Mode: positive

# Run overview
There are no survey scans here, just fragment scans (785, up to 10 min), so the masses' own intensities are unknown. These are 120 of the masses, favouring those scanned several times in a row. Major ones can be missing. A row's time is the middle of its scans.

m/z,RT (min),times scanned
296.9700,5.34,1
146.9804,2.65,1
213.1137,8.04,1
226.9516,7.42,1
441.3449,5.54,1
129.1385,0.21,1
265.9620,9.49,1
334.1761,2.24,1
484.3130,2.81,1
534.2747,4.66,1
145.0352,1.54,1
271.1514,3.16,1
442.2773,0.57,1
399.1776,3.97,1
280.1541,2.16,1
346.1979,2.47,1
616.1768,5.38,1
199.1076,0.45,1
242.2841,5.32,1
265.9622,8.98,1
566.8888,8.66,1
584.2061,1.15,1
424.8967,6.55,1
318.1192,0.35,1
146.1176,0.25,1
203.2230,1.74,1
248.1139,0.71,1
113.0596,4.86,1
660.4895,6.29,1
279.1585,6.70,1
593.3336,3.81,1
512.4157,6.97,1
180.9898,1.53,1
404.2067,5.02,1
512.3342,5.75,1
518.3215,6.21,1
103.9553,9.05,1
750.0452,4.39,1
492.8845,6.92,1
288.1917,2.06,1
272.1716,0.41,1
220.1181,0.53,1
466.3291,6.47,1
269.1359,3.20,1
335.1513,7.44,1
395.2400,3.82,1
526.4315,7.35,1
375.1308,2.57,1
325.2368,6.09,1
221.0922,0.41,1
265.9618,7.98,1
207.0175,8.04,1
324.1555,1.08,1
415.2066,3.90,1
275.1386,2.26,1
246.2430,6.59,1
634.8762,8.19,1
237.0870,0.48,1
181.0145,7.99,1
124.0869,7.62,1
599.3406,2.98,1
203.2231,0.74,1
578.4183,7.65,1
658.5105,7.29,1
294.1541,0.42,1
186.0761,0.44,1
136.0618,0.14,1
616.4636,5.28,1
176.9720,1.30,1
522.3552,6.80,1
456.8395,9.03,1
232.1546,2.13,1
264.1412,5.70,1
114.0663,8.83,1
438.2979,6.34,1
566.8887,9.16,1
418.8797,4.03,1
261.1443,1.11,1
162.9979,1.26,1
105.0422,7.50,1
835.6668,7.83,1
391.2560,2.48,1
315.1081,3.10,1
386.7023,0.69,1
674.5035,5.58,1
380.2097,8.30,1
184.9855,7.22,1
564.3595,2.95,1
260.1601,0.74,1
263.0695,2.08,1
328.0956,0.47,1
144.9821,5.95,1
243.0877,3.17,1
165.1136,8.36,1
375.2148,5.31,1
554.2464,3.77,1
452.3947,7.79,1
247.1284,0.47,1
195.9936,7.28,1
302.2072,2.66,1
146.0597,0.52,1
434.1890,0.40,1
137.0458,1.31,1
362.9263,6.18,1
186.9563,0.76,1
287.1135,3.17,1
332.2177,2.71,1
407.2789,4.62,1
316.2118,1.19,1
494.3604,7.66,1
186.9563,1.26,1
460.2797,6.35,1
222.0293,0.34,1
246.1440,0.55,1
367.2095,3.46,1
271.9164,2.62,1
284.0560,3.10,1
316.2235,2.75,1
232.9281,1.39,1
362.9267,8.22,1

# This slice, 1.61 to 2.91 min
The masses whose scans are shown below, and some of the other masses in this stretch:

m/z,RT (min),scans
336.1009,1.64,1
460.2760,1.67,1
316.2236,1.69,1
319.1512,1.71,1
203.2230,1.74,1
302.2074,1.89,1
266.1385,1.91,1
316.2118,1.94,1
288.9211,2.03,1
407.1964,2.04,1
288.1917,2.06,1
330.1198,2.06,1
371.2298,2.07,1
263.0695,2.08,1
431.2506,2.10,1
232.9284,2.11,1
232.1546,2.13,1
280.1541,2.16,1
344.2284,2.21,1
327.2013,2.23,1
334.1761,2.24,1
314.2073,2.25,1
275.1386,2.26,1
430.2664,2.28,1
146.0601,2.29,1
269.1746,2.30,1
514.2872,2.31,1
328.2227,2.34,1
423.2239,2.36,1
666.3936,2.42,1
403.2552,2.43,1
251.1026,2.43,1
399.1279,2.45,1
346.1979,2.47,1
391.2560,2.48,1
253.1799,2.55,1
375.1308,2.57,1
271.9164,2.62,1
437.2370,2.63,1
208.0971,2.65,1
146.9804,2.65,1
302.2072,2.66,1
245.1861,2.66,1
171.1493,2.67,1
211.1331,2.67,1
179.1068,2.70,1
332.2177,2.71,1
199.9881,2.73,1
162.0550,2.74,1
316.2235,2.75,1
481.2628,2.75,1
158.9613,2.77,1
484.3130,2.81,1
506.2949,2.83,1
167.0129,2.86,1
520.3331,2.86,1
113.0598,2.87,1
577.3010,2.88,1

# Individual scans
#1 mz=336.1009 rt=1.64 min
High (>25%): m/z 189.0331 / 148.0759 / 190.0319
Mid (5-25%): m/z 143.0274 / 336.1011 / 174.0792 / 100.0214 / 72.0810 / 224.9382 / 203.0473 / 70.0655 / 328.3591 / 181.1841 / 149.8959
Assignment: Ion C15H18N3O4S+, likely [M+H]+ of C15H17N3O4S; structure open. Class: Carboxylic acids and derivatives.
Peaks:
- m/z 336.1011 C15H18N3O4S+ precursor
- m/z 190.0319 C10H8NOS+
- m/z 148.0759 C9H10NO+
- m/z 143.0274 C5H7N2OS+
- m/z 100.0214 C4H6NS+
- m/z 72.0810 C4H10N+
- m/z 70.0655 C4H8N+
Structure candidates for C15H17N3O4S [M+H]+, most likely first:
- 0.22 O=C(O)CNC(=O)C1CSC(Cc2c[nH]c3ccc(O)cc23)N1 (in silico)
- 0.78 other

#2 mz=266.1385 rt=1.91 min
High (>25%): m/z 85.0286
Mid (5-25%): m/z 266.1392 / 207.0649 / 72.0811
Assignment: Tentative: Benzoyl-carnitine (C14H20NO4, [M]+), C[N+](C)(C)CC(CC(=O)O)OC(=O)c1ccccc1, or a close isomer.
Peaks:
- m/z 266.1392 C14H20NO4+ precursor
- m/z 207.0649 C11H11O4+
- m/z 85.0286 C4H5O2+

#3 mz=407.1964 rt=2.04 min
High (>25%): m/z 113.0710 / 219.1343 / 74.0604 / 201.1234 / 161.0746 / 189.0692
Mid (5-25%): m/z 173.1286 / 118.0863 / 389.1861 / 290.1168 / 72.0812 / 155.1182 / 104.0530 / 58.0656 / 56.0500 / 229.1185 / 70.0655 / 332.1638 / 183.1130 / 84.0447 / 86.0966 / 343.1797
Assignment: Ion C16H31N4O6S+, likely [M+H]+ of C16H30N4O6S; structure open.
Peaks:
- m/z 389.1861 C16H29N4O5S+
- m/z 343.1797 C15H27N4O3S+
- m/z 332.1638 C14H26N3O4S+
- m/z 290.1168 C11H20N3O4S+
- m/z 229.1185 C10H17N2O4+
- m/z 219.1343 C9H19N2O4+
- m/z 201.1234 C9H17N2O3+
- m/z 183.1130 C9H15N2O2+
- m/z 173.1286 C8H17N2O2+
- m/z 161.0746 C6H13N2OS+
- m/z 155.1182 C8H15N2O+
- m/z 118.0863 C5H12NO2+
- m/z 113.0710 C5H9N2O+
- m/z 104.0530 C4H10NS+
- m/z 86.0966 C5H12N+
- m/z 84.0447 C4H6NO+
- m/z 74.0604 C3H8NO+
- m/z 72.0812 C4H10N+
- m/z 70.0655 C4H8N+
- m/z 58.0656 C3H8N+
- m/z 56.0500 C3H6N+
Structure candidates for C16H30N4O6S [M+H]+, most likely first:
- 0.20 CSCCC(NC(=O)CN)C(=O)NC(C(=O)NC(C(=O)O)C(C)C)C(C)O (in silico)
- 0.80 other

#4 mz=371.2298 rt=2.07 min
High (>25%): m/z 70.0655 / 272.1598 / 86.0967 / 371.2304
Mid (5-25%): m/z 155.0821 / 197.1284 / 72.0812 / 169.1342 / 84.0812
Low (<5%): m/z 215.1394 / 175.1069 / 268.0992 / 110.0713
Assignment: Ion C17H31N4O5+, likely [M+H]+ of C17H30N4O5; structure open.
Peaks:
- m/z 371.2304 C17H31N4O5+ precursor
- m/z 272.1598 C12H22N3O4+
- m/z 215.1394 C10H19N2O3+
- m/z 197.1284 C10H17N2O2+
- m/z 175.1069 C7H15N2O3+
- m/z 169.1342 C9H17N2O+
- m/z 155.0821 C7H11N2O2+
- m/z 110.0713 C5H8N3+
- m/z 86.0967 C5H12N+
- m/z 84.0812 C5H10N+
- m/z 72.0812 C4H10N+
- m/z 70.0655 C4H8N+
Structure candidates for C17H30N4O5 [M+H]+, most likely first:
- 0.48 CC(C)C(N)C(=O)N1CCCC1C(=O)NCC(=O)NC(C(=O)O)C(C)C
- 0.52 other

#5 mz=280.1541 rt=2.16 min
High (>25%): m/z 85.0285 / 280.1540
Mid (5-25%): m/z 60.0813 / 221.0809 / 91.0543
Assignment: [M]+, C15H22NO4, c1ccccc1CC(=O)OC(CC(=O)O)C[N+](C)(C)C, Phenylacetyl-carnitine [level 2].
Peaks:
- m/z 280.1540 C15H22NO4+ precursor
- m/z 221.0809 C12H13O4+ (piece *CC(CC(=O)O)OC(=O)Cc1ccccc1)
- m/z 91.0543 C7H7+ benzyl/tropylium
- m/z 85.0285 C4H5O2+ acylcarnitine marker
- m/z 60.0813 C3H10N+ protonated trimethylamine

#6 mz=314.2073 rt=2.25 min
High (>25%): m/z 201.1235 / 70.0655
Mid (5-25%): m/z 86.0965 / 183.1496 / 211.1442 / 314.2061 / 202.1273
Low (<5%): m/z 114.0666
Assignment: Level 3: related to the [M+H]+ ion of diprotin A, CCC(C)C(N)C(=O)N1CCCC1C(=O)NC(C(=O)O)C(C)CC, with -C2H4 (-28.0313 Da). Formula C15H27N3O4, [M+H]+.
Peaks:
- m/z 314.2061 C15H28N3O4+ precursor
- m/z 211.1442 C11H19N2O2+
- m/z 201.1235 C9H17N2O3+
- m/z 183.1496 C10H19N2O+
- m/z 86.0965 C5H12N+
- m/z 70.0655 C4H8N+

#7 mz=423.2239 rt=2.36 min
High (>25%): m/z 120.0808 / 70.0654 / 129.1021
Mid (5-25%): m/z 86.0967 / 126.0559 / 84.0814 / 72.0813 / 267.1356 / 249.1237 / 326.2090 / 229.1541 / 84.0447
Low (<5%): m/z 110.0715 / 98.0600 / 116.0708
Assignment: Ion C20H31N4O6+, likely [M+H]+ of C20H30N4O6; structure open.
Peaks:
- m/z 249.1237 C13H17N2O3+
- m/z 229.1541 C11H21N2O3+
- m/z 129.1021 C6H13N2O+
- m/z 126.0559 C6H8NO2+
- m/z 120.0808 C8H10N+
- m/z 116.0708 C5H10NO2+
- m/z 110.0715 C5H8N3+
- m/z 98.0600 C5H8NO+
- m/z 86.0967 C5H12N+
- m/z 84.0814 C5H10N+
- m/z 84.0447 C4H6NO+
- m/z 72.0813 C4H10N+
- m/z 70.0654 C4H8N+

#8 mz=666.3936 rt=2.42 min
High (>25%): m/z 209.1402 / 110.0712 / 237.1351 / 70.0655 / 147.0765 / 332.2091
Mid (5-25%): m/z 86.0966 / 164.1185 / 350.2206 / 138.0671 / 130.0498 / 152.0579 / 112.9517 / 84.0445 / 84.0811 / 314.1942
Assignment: Composition C30H52N9O8+; not identified further.
Peaks:
- m/z 332.2091 C17H26N5O2+
- m/z 314.1942 C12H24N7O3+
- m/z 237.1351 C11H17N4O2+
- m/z 209.1402 C10H17N4O+
- m/z 164.1185 C9H14N3+
- m/z 147.0765 C5H11N2O3+
- m/z 138.0671 C6H8N3O+
- m/z 130.0498 C5H8NO3+
- m/z 110.0712 C5H8N3+
- m/z 86.0966 C5H12N+
- m/z 84.0811 C5H10N+
- m/z 84.0445 C4H6NO+
- m/z 70.0655 C4H8N+

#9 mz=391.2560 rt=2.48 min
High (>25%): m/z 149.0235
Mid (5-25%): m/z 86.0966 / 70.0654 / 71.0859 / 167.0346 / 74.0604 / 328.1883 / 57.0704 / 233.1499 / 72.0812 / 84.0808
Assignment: Fragments with one fitting formula: 86.0966 C5H12N+, 84.0808 C5H10N+, 74.0604 C3H8NO+, 72.0812 C4H10N+, 71.0859 C5H11+, 70.0654 C4H8N+, 57.0704 C4H9+. Possible markers: 86.0966 (leucine or isoleucine immonium).

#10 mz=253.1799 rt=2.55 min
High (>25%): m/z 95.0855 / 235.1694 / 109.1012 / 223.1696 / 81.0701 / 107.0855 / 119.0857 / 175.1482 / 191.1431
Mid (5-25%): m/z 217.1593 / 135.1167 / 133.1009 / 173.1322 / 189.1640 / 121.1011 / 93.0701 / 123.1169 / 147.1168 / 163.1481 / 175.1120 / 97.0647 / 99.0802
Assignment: Ion C15H25O3+, likely [M+H]+ of C15H24O3; structure open.
Peaks:
- m/z 235.1694 C15H23O2+
- m/z 223.1696 C14H23O2+
- m/z 217.1593 C15H21O+
- m/z 191.1431 C13H19O+
- m/z 189.1640 C14H21+
- m/z 175.1482 C13H19+
- m/z 175.1120 C12H15O+
- m/z 173.1322 C13H17+
- m/z 163.1481 C12H19+
- m/z 147.1168 C11H15+
- m/z 135.1167 C10H15+
- m/z 133.1009 C10H13+
- m/z 123.1169 C9H15+
- m/z 121.1011 C9H13+
- m/z 119.0857 C9H11+
- m/z 109.1012 C8H13+
- m/z 107.0855 C8H11+
- m/z 99.0802 C6H11O+
- m/z 97.0647 C6H9O+
- m/z 95.0855 C7H11+
- m/z 93.0701 C7H9+
- m/z 81.0701 C6H9+

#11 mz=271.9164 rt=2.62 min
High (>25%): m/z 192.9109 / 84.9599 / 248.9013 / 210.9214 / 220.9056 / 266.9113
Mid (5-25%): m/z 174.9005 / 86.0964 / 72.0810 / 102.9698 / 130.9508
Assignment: Likely inorganic or metal-containing ion.

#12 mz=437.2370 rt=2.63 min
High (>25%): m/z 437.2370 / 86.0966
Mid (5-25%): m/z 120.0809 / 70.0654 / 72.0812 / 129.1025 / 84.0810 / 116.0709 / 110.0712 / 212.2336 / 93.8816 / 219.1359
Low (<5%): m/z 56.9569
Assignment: Candidate ion formulas, none certain: C19H34N4NaO6+ 0.10. Fragments with one fitting formula: 129.1025 C6H13N2O+, 120.0809 C8H10N+, 116.0709 C5H10NO2+, 110.0712 C5H8N3+, 86.0966 C5H12N+, 84.0810 C5H10N+, 72.0812 C4H10N+, 70.0654 C4H8N+. Possible markers: 120.0809 (phenylalanine immonium), 86.0966 (leucine or isoleucine immonium), 84.0810 (lysine or pipecolate immonium).

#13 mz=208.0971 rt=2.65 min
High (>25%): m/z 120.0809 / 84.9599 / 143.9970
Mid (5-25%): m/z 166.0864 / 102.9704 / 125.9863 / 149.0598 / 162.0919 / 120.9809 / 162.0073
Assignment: C11H13NO3, seen as [M+H]+; assigned to N-acetylphenylalanine, CC(=O)NC(Cc1ccccc1)C(=O)O. Some main peaks are unassigned, so the spectrum may be mixed.

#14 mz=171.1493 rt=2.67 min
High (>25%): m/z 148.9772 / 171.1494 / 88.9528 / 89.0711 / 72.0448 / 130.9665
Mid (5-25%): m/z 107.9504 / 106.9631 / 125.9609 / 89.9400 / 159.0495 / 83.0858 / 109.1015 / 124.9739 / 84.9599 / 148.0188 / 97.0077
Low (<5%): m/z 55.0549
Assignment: Ion C9H19N2O+, likely [M+H]+ of C9H18N2O; structure open. Some main peaks are unassigned, so the spectrum may be mixed.

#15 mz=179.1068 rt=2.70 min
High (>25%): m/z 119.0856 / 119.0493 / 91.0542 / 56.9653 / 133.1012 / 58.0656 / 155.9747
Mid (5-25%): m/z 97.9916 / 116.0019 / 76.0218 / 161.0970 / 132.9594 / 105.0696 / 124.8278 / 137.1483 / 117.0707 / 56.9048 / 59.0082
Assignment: Ion C11H15O2+, likely [M+H]+ of C11H14O2; structure open.
Peaks:
- m/z 161.0970 C11H13O+
- m/z 133.1012 C10H13+
- m/z 119.0856 C9H11+
- m/z 119.0493 C8H7O+
- m/z 117.0707 C9H9+
- m/z 105.0696 C8H9+
- m/z 91.0542 C7H7+
Structure candidates for C11H14O2 [M+H]+, most likely first:
- 0.06 3-(4-ethylphenyl)propanoic Acid, CCc1ccc(CCC(=O)O)cc1
- 0.05 2-Phenylpropyl Acetate, CC(=O)OCC(C)c1ccccc1
- 0.89 other

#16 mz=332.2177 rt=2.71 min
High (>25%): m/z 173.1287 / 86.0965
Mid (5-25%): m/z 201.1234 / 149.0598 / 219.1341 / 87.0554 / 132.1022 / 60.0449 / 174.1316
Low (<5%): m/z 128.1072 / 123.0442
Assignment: Ion C15H30N3O5+, likely [M+H]+ of C15H29N3O5; structure open. Class: Carboxylic acids and derivatives.
Peaks:
- m/z 219.1341 C9H19N2O4+
- m/z 201.1234 C9H17N2O3+
- m/z 173.1287 C8H17N2O2+
- m/z 149.0598 C9H9O2+
- m/z 132.1022 C6H14NO2+
- m/z 128.1072 C7H14NO+
- m/z 123.0442 C7H7O2+
- m/z 87.0554 C3H7N2O+
- m/z 86.0965 C5H12N+
- m/z 60.0449 C2H6NO+
Structure candidates for C15H29N3O5 [M+H]+, most likely first:
- 0.16 Ser-Ile-Ile, CCC(C)C(NC(=O)C(NC(=O)C(N)CO)C(C)CC)C(=O)O
- 0.10 Ser-Ile-Leu, CCC(C)C(NC(=O)C(N)CO)C(=O)NC(CC(C)C)C(=O)O
- 0.04 Ser-Leu-Leu, CC(C)CC(NC(=O)C(CC(C)C)NC(=O)C(N)CO)C(=O)O
- 0.04 Ser-Leu-Ile, CCC(C)C(NC(=O)C(CC(C)C)NC(=O)C(N)CO)C(=O)O
- 0.66 other

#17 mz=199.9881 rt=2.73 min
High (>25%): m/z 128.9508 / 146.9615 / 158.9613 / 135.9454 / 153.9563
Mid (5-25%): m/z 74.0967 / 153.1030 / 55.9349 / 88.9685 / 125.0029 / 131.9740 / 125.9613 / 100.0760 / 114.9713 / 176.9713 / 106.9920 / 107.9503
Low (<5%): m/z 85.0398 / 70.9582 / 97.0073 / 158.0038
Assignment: Likely inorganic or metal-containing ion.

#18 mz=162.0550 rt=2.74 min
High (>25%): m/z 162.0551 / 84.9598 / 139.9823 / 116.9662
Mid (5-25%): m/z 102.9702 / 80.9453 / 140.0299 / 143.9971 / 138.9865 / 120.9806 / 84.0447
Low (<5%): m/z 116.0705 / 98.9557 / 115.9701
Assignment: Likely magnesium adduct ion: MgC3H12N3OS+.

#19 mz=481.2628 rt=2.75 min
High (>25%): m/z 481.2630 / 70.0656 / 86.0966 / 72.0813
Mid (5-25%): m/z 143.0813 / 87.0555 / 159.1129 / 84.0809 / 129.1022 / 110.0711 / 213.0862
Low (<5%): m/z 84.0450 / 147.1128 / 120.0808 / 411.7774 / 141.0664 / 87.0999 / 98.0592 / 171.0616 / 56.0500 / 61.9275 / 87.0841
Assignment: Ion C21H38N4NaO7+, likely [M+Na]+ of C21H38N4O7; structure open. This ion alone may not settle the call.
Peaks:
- m/z 481.2630 C21H38N4NaO7+ precursor
- m/z 213.0862 C9H13N2O4+
- m/z 171.0616 C3H11N2O6+
- m/z 159.1129 C7H15N2O2+
- m/z 147.1128 C6H15N2O2+
- m/z 143.0813 C6H11N2O2+
- m/z 141.0664 C6H9N2O2+
- m/z 129.1022 C6H13N2O+
- m/z 120.0808 C8H10N+
- m/z 110.0711 C5H8N3+
- m/z 87.0555 C3H7N2O+
- m/z 86.0966 C5H12N+
- m/z 84.0809 C5H10N+
- m/z 84.0450 C4H6NO+
- m/z 72.0813 C4H10N+
- m/z 70.0656 C4H8N+
- m/z 56.0500 C3H6N+

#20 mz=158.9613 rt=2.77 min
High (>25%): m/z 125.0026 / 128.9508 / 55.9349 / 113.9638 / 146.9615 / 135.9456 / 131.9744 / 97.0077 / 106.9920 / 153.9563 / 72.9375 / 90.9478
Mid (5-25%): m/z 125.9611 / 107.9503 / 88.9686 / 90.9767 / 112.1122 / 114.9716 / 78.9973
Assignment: Likely salt cluster ion.

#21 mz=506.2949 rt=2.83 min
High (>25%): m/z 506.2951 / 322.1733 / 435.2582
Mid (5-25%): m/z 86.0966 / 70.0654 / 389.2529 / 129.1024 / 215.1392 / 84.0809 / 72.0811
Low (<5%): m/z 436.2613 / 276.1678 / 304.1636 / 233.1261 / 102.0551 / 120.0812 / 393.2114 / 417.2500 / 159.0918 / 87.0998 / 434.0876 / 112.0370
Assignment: Best ion formula, uncertain: C23H41N5NaO6+.
Peaks:
- m/z 506.2951 C23H41N5NaO6+ precursor
- m/z 435.2582 C20H36N4NaO5+
- m/z 417.2500 C22H33N4O4+
- m/z 393.2114 C17H30N4NaO5+
- m/z 389.2529 C19H34N4NaO3+
- m/z 304.1636 C14H23N3NaO3+
- m/z 233.1261 C11H18N2NaO2+
- m/z 215.1392 C10H19N2O3+
- m/z 159.0918 C10H11N2+
- m/z 129.1024 C6H13N2O+
- m/z 120.0812 C8H10N+
- m/z 112.0370 C3H7NNaO2+
- m/z 102.0551 C4H8NO2+
- m/z 86.0966 C5H12N+
- m/z 84.0809 C5H10N+
- m/z 72.0811 C4H10N+
- m/z 70.0654 C4H8N+
Structure candidates for C23H41N5O6 [M+Na]+, most likely first:
- 0.04 CC(C)CC(N)C(=O)N1CCCC1C(=O)NC(C)C(=O)NC(CC(C)C)C(=O)NC(C)C(=O)O (in silico)
- 0.03 CCC(C)C(N)C(=O)N1CCCC1C(=O)NC(C)C(=O)NC(C(=O)NC(C)C(=O)O)C(C)CC (in silico)
- 0.03 CCC(C)C(NC(=O)C(C)NC(=O)C1CCCN1C(=O)C(N)CC(C)C)C(=O)NC(C)C(=O)O (in silico)
- 0.90 other

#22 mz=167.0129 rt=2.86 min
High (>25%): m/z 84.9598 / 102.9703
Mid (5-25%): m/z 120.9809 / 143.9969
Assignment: Likely inorganic or metal-containing ion.

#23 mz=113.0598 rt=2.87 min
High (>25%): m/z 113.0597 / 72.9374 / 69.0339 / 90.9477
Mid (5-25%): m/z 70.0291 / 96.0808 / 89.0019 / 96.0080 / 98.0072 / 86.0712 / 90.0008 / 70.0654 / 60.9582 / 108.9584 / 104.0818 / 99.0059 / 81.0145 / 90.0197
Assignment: Fragments with one fitting formula: 70.0291 C3H4NO+, 69.0339 C4H5O+.

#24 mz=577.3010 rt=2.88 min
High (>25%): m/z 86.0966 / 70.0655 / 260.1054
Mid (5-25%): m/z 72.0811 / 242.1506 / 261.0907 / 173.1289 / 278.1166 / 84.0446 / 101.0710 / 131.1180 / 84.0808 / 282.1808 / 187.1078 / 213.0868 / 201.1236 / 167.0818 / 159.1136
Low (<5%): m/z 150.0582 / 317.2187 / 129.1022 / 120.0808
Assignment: Best ion formula, uncertain: C24H45N6O8S+.
Peaks:
- m/z 317.2187 C14H29N4O4+
- m/z 282.1808 C14H24N3O3+
- m/z 278.1166 C10H20N3O4S+
- m/z 242.1506 C11H20N3O3+
- m/z 213.0868 C9H13N2O4+
- m/z 201.1236 C9H17N2O3+
- m/z 187.1078 C8H15N2O3+
- m/z 173.1289 C8H17N2O2+
- m/z 167.0818 C8H11N2O2+
- m/z 159.1136 C7H15N2O2+
- m/z 150.0582 C5H12NO2S+
- m/z 131.1180 C6H15N2O+
- m/z 129.1022 C6H13N2O+
- m/z 120.0808 C8H10N+
- m/z 101.0710 C4H9N2O+
- m/z 86.0966 C5H12N+
- m/z 84.0808 C5H10N+
- m/z 84.0446 C4H6NO+
- m/z 72.0811 C4H10N+
- m/z 70.0655 C4H8N+

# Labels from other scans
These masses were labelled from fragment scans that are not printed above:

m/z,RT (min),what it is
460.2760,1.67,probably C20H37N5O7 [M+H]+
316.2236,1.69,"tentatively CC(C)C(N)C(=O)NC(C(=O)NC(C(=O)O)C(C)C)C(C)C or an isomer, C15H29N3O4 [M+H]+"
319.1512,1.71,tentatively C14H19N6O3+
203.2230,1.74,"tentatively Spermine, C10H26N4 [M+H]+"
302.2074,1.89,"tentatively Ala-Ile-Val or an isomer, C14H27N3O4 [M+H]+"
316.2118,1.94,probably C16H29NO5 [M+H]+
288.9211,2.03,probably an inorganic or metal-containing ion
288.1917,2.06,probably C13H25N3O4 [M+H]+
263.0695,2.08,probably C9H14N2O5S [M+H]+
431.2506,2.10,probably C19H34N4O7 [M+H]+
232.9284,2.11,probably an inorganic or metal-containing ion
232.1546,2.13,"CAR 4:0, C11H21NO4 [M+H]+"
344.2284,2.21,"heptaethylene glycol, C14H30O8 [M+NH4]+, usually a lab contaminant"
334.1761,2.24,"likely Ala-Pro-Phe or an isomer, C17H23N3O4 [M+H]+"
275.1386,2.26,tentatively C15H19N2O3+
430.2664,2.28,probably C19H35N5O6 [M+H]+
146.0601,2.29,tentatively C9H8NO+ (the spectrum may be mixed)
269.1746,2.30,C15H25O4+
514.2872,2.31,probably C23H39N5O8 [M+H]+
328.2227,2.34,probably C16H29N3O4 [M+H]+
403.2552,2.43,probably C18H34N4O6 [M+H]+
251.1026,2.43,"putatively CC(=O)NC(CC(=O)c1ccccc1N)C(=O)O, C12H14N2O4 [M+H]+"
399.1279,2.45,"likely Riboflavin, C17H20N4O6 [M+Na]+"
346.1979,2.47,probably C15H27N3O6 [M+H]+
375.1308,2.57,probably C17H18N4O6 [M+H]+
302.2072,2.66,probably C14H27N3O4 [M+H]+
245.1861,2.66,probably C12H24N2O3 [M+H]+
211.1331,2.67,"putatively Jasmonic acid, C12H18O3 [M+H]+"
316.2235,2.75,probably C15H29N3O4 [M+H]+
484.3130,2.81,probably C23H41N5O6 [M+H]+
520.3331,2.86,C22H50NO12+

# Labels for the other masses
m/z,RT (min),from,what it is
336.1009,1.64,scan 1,probably C15H17N3O4S [M+H]+
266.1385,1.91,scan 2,"tentatively Benzoyl-carnitine or an isomer, C14H20NO4 [M]+"
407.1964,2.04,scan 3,probably C16H30N4O6S [M+H]+
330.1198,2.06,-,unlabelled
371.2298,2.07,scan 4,probably C17H30N4O5 [M+H]+
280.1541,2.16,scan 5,"putatively Phenylacetyl-carnitine, C15H22NO4 [M]+"
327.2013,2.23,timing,"probably [M+H]+ of the molecule that gives 344.2284 (heptaethylene glycol), usually a lab contaminant"
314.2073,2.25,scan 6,probably C15H27N3O4 [M+H]+
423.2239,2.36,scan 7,probably C20H30N4O6 [M+H]+
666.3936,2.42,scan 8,C30H52N9O8+
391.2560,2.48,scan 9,unlabelled
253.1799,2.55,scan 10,probably C15H24O3 [M+H]+
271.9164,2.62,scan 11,probably an inorganic or metal-containing ion
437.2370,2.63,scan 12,unlabelled
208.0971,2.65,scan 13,"likely N-acetylphenylalanine, C11H13NO3 [M+H]+ (the spectrum may be mixed)"
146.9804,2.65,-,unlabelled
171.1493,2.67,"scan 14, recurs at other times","probably C9H18N2O [M+H]+ (the spectrum may be mixed) (perhaps background, or a peak's tail)"
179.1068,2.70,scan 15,probably C11H14O2 [M+H]+
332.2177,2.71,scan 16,probably C15H29N3O5 [M+H]+
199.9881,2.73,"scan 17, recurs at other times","probably an inorganic or metal-containing ion (perhaps background, or a peak's tail)"
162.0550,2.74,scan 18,probably a magnesium adduct ion
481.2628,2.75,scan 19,probably C21H38N4O7 [M+Na]+
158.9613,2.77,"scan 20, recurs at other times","probably a salt cluster ion (perhaps background, or a peak's tail)"
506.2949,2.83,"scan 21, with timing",probably [M+Na]+ of the molecule that gives 484.3130 (C23H41N5O6)
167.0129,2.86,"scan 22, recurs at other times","probably an inorganic or metal-containing ion (perhaps background, or a peak's tail)"
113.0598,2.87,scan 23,unlabelled
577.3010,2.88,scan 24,tentatively C24H45N6O8S+

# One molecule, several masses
- At 2.21 min, 2 masses probably come from one molecule, heptaethylene glycol (C14H30O8), usually a lab contaminant: 344.2284 [M+NH4]+ and 327.2013 [M+H]+.
- At 2.81 min, 2 masses probably come from one molecule, C23H41N5O6: 484.3130 [M+H]+ and 506.2949 [M+Na]+.